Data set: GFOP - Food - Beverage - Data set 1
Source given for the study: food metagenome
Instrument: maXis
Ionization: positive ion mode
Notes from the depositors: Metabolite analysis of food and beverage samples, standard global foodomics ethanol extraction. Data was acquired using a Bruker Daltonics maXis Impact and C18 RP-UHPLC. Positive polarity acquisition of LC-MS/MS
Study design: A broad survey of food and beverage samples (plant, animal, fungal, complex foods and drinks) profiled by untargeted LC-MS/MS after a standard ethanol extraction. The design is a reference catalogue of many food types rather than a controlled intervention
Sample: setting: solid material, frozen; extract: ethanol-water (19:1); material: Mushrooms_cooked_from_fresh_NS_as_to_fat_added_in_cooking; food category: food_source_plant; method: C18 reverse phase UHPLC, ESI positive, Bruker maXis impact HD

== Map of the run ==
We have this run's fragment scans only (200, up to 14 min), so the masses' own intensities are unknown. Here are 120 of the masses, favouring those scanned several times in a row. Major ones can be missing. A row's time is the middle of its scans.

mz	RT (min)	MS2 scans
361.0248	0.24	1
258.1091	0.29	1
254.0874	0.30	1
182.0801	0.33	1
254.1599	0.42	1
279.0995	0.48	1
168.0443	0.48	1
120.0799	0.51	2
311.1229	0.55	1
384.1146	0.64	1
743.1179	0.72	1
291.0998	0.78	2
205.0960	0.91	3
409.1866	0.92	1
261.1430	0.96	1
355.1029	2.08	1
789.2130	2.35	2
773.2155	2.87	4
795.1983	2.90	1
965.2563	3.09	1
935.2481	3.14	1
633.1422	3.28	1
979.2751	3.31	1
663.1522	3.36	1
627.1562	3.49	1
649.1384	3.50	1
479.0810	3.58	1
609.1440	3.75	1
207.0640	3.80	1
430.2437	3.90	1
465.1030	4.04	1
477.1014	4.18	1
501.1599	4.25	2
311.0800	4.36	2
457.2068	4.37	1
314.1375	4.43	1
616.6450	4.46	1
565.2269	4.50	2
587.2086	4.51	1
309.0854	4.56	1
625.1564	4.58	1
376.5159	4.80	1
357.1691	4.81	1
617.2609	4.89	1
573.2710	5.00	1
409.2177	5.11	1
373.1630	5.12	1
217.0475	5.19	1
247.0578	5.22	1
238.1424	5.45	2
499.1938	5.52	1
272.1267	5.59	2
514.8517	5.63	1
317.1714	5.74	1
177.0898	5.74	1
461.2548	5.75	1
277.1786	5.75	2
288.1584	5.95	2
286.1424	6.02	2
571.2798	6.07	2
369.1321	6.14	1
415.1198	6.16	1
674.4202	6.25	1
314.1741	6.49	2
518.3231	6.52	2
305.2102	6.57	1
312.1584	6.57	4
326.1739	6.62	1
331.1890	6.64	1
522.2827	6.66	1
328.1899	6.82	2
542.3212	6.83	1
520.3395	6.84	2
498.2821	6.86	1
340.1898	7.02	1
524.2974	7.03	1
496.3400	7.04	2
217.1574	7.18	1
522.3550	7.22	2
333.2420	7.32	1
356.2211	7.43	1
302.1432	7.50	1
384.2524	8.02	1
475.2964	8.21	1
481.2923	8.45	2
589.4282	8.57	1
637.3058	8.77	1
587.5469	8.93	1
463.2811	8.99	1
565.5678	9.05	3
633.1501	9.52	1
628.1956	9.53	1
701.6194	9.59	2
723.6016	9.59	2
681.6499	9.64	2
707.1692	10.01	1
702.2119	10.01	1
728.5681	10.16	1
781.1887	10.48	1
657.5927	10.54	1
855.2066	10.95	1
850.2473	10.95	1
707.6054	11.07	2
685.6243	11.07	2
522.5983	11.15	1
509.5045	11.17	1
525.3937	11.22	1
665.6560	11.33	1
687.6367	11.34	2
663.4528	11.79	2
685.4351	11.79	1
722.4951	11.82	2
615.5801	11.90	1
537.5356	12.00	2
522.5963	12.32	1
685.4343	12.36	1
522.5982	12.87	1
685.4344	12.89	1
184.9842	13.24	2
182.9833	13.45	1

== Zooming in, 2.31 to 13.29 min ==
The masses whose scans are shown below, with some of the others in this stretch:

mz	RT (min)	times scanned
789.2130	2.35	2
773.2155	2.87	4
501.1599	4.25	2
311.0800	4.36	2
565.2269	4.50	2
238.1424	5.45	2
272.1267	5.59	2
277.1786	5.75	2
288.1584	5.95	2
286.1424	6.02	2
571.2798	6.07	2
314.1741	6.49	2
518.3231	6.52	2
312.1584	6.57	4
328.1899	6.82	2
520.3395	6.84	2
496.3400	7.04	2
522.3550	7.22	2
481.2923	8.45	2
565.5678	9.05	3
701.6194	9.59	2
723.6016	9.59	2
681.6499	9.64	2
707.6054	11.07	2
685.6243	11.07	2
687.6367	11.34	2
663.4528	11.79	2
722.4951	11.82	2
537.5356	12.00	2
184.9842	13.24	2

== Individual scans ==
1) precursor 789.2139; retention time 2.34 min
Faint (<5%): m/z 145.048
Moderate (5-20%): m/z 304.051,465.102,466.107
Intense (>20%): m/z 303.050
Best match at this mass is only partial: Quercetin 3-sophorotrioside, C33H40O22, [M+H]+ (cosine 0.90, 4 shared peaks). No formula scored well.

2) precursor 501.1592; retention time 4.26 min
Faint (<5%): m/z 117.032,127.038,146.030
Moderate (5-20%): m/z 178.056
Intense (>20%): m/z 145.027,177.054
Likely formula C22H30O14 ([M+H-H2O]+, ion C22H29O13+).
Peak formulas, by exact mass:
- 117.032 C8H5O+
- 127.038 C6H7O3+
- 145.027 C9H5O2+
- 177.054 C10H9O3+
Candidates for C22H30O14 [M+H-H2O]+, with the chance of each:
- 0.08 Sibiricose A5, COc1cc(C=CC(=O)OC2C(O)C(CO)OC2(CO)OC2OC(CO)C(O)C(O)C2O)ccc1O
- 0.06 Arillatose B, COc1cc(C=CC(=O)OCC2OC(OC3(CO)OC(CO)C(O)C3O)C(O)C(O)C2O)ccc1O
- 0.86 none of these

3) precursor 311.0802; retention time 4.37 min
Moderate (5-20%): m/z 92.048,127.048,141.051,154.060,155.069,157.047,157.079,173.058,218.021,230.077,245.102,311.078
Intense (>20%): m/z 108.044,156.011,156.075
[M+H]+ of C12H14N4O4S, probably Sulfadimethoxine, COc1cc(NS(=O)(=O)c2ccc(N)cc2)nc(OC)n1. Likely class: Benzene and substituted derivatives.
Peak formulas, by exact mass:
- 92.048 C6H6N+ from *c1ccc(N)cc1
- 108.044 C6H6NO+
- 127.048 C5H7N2O2+ (loss of C7H8N2O2S)
- 154.060 C6H8N3O2+ from *Nc1cc(OC)nc(OC)n1
- 155.069 C8H11O3+ (loss of C4H4N4OS)
- 156.011 C6H6NO2S+ from *S(=O)(=O)c1ccc(N)cc1
- 156.075 C6H10N3O2+ from *Nc1cc(OC)nc(OC)n1
- 218.021 C6H8N3O4S+ from *S(=O)(=O)Nc1cc(OC)nc(OC)n1
- 245.102 C12H13N4O2+ (loss of H2O2S)
- 311.078 precursor
Candidates for C12H14N4O4S [M+H]+, with the chance of each:
- 0.79 Sulfadimethoxine, COc1cc(NS(=O)(=O)c2ccc(N)cc2)nc(OC)n1
- 0.09 sulphamoprine, COc1cc(OC)nc(NS(=O)(=O)c2ccc(N)cc2)n1
- 0.05 Sulfadoxine, COc1ncnc(NS(=O)(=O)c2ccc(N)cc2)c1OC
- 0.07 none of these

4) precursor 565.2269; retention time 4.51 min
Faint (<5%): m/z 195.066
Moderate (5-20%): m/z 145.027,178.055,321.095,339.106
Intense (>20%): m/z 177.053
Likely formula C28H36O12 ([M+H]+, ion C28H37O12+).
Peak formulas, by exact mass:
- 145.027 C9H5O2+
- 177.053 C10H9O3+
- 195.066 C10H11O4+
- 321.095 C16H17O7+
- 339.106 C16H19O8+
Candidates for C28H36O12 [M+H]+, with the chance of each:
- 0.48 COc1cc(C=CC(=O)OCC2OC(OCCC=CCC3C(=O)CCC3CC(=O)O)C(O)C(O)C2O)ccc1O
- 0.52 none of these

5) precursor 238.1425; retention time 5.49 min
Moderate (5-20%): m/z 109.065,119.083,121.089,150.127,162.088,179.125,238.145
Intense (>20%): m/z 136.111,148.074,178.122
Likely formula C13H19NO3 ([M+H]+, ion C13H20NO3+).
Peak formulas, by exact mass:
- 109.065 C7H9O+ (loss of C6H11NO2)
- 136.111 C9H14N+ (loss of C4H6O3)
- 148.074 C9H10NO+ (loss of C4H10O2)
- 150.127 C10H16N+ (loss of C3H4O3)
- 178.122 C11H16NO+ (loss of C2H4O2)
- 238.145 precursor

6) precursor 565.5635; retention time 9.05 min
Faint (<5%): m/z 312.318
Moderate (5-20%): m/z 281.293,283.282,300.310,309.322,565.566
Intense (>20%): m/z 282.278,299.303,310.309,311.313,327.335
[M+H]+ of C36H72N2O2; a weak lead is N-[2-(hexadecanoylamino)ethyl]octadecanamide, CCCCCCCCCCCCCCCCCC(=O)NCCNC(=O)CCCCCCCCCCCCCCC or something close to it. Likely class: Fatty Acyls.
Peak formulas, by exact mass:
- 281.293 C18H37N2+
- 282.278 C18H36NO+
- 299.303 C18H39N2O+
- 309.322 C20H41N2+
- 310.309 C20H40NO+
- 327.335 C20H43N2O+
- 565.566 precursor
Candidates for C36H72N2O2 [M+H]+, with the chance of each:
- 0.43 N-[2-(hexadecanoylamino)ethyl]octadecanamide, CCCCCCCCCCCCCCCCCC(=O)NCCNC(=O)CCCCCCCCCCCCCCC
- 0.57 none of these

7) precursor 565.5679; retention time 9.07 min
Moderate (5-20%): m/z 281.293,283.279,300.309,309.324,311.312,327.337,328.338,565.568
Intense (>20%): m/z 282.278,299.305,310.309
[M+H]+ of C36H72N2O2; a weak lead is N-[2-(hexadecanoylamino)ethyl]octadecanamide, CCCCCCCCCCCCCCCCCC(=O)NCCNC(=O)CCCCCCCCCCCCCCC or something close to it. Likely class: Fatty Acyls.
Peak formulas, by exact mass:
- 281.293 C18H37N2+
- 282.278 C18H36NO+
- 299.305 C18H39N2O+
- 309.324 C20H41N2+
- 310.309 C20H40NO+
- 327.337 C20H43N2O+
- 565.568 precursor
Candidates for C36H72N2O2 [M+H]+, with the chance of each:
- 0.43 N-[2-(hexadecanoylamino)ethyl]octadecanamide, CCCCCCCCCCCCCCCCCC(=O)NCCNC(=O)CCCCCCCCCCCCCCC
- 0.57 none of these

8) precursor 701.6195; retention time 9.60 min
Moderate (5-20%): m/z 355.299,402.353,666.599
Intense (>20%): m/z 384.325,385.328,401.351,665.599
Tentative composition C44H81N2O4+. Likely class: Fatty Acyls.
Peak formulas, by exact mass:
- 355.299 C25H39O+
- 384.325 C26H42NO+
- 401.351 C26H45N2O+
- 665.599 C44H77N2O2+ (loss of 2 H2O)
Candidates for C44H80N2O4 [M+H]+, with the chance of each:
- 0.28 CCCCCCC(O)CCCCCCCCCCC(=O)NCc1cccc(CNC(=O)CCCCCCCCCCC(O)CCCCCC)c1
- 0.17 CCCCCCC(O)CCCCCCCCCCC(=O)NCc1ccc(CNC(=O)CCCCCCCCCCC(O)CCCCCC)cc1
- 0.03 CCCCCCCC(O)CCCCCCCCCC(=O)NCc1cccc(CNC(=O)CCCCCCCCCC(O)CCCCCCC)c1
- 0.52 none of these

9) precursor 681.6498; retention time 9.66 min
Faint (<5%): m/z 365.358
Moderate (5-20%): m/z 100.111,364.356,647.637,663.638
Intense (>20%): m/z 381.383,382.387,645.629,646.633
[M+H]+ of C42H84N2O4; a weak lead is CCCCCCC(O)CCCCCCCCCCC(=O)NCCCCCCNC(=O)CCCCCCCCCCC(O)CCCCCC or something close to it.
Peak formulas, by exact mass:
- 100.111 C6H14N+
- 364.356 C24H46NO+
- 381.383 C24H49N2O+
- 645.629 C42H81N2O2+ (loss of 2 H2O)
- 663.638 C42H83N2O3+ (loss of H2O)

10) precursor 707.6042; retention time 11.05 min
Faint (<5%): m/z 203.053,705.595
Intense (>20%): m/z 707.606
Tentative composition C44H84ClN2S+. A better scan would help confirm this.

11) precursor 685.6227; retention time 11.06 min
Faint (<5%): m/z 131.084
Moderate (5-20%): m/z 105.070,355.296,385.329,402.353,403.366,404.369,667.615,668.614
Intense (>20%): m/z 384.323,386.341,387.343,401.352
Tentative composition C44H81N2O3+.
Peak formulas, by exact mass:
- 105.070 C8H9+
- 131.084 C10H11+
- 384.323 C26H42NO+
- 386.341 C26H44NO+
- 401.352 C26H45N2O+
- 403.366 C26H47N2O+
- 667.615 C44H79N2O2+ (loss of H2O)
Candidates for C44H80N2O3 [M+H]+, with the chance of each:
- 0.26 CCCCCCCCCCCCCCCCCC(=O)NCc1cccc(CNC(=O)CCCCCCCCCCC(O)CCCCCC)c1
- 0.74 none of these

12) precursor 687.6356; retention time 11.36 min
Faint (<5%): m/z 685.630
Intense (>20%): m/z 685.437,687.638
Ion formula C42H84N2NaO3+; adduct and structure open. Another ion of the same compound would help confirm this.

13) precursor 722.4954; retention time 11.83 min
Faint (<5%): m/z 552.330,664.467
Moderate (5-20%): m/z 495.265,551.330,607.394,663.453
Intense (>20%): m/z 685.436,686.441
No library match. Candidate ion formulas, none certain: C37H73NO10P+ 0.10.

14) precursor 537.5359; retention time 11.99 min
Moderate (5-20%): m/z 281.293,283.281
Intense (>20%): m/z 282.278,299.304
[M+H]+ of C34H68N2O2; a weak lead is N-[2-(hexadecanoylamino)ethyl]hexadecanamide, CCCCCCCCCCCCCCCC(=O)NCCNC(=O)CCCCCCCCCCCCCCC or something close to it. Likely class: Fatty Acyls.
Peak formulas, by exact mass:
- 281.293 C18H37N2+
- 282.278 C18H36NO+
- 299.304 C18H39N2O+

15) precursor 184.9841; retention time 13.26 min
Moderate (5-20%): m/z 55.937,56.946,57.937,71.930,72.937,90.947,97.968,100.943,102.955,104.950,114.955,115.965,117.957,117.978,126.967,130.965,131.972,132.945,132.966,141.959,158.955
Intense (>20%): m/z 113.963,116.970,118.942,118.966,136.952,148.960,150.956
Likely inorganic or metal-containing ion.

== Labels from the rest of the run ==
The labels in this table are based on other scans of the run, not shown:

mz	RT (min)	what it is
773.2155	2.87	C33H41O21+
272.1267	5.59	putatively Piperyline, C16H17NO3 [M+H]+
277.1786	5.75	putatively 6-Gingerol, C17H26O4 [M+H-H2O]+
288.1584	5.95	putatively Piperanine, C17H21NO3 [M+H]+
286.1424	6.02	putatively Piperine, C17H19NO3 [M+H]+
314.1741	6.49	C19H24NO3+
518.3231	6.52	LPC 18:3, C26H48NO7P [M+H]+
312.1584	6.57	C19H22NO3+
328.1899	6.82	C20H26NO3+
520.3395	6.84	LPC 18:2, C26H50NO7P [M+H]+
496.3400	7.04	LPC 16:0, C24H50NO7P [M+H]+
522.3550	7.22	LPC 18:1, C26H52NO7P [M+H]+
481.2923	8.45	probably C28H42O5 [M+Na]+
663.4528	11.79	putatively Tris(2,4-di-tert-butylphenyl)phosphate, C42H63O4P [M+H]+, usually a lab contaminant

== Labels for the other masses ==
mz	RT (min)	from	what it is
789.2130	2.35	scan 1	no label
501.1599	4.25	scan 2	probably C22H30O14 [M+H-H2O]+
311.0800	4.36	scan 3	likely Sulfadimethoxine, C12H14N4O4S [M+H]+, often an added standard
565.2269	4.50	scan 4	probably C28H36O12 [M+H]+
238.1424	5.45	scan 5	probably C13H19NO3 [M+H]+
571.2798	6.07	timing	probably [2M+H]+ of the molecule that gives 286.1424 (putatively Piperine)
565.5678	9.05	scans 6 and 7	tentatively N-[2-(hexadecanoylamino)ethyl]octadecanamide or an isomer, C36H72N2O2 [M+H]+, usually a lab contaminant
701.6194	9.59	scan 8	tentatively C44H81N2O4+
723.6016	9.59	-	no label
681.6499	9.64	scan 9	tentatively CCCCCCC(O)CCCCCCCCCCC(=O)NCCCCCCNC(=O)CCCCCCCCCCC(O)CCCCCC or an isomer, C42H84N2O4 [M+H]+, usually a lab contaminant
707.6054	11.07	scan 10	tentatively C44H84ClN2S+
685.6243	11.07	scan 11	tentatively C44H81N2O3+
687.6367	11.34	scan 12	probably C42H84N2NaO3+
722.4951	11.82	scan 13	no label
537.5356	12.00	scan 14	tentatively N-[2-(hexadecanoylamino)ethyl]hexadecanamide or an isomer, C34H68N2O2 [M+H]+, usually a lab contaminant
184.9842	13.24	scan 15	probably an inorganic or metal-containing ion

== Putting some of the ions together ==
- At 6.02 min, 2 masses probably come from one molecule, putatively Piperine (C17H19NO3): 286.1424 [M+H]+ and 571.2798 [2M+H]+.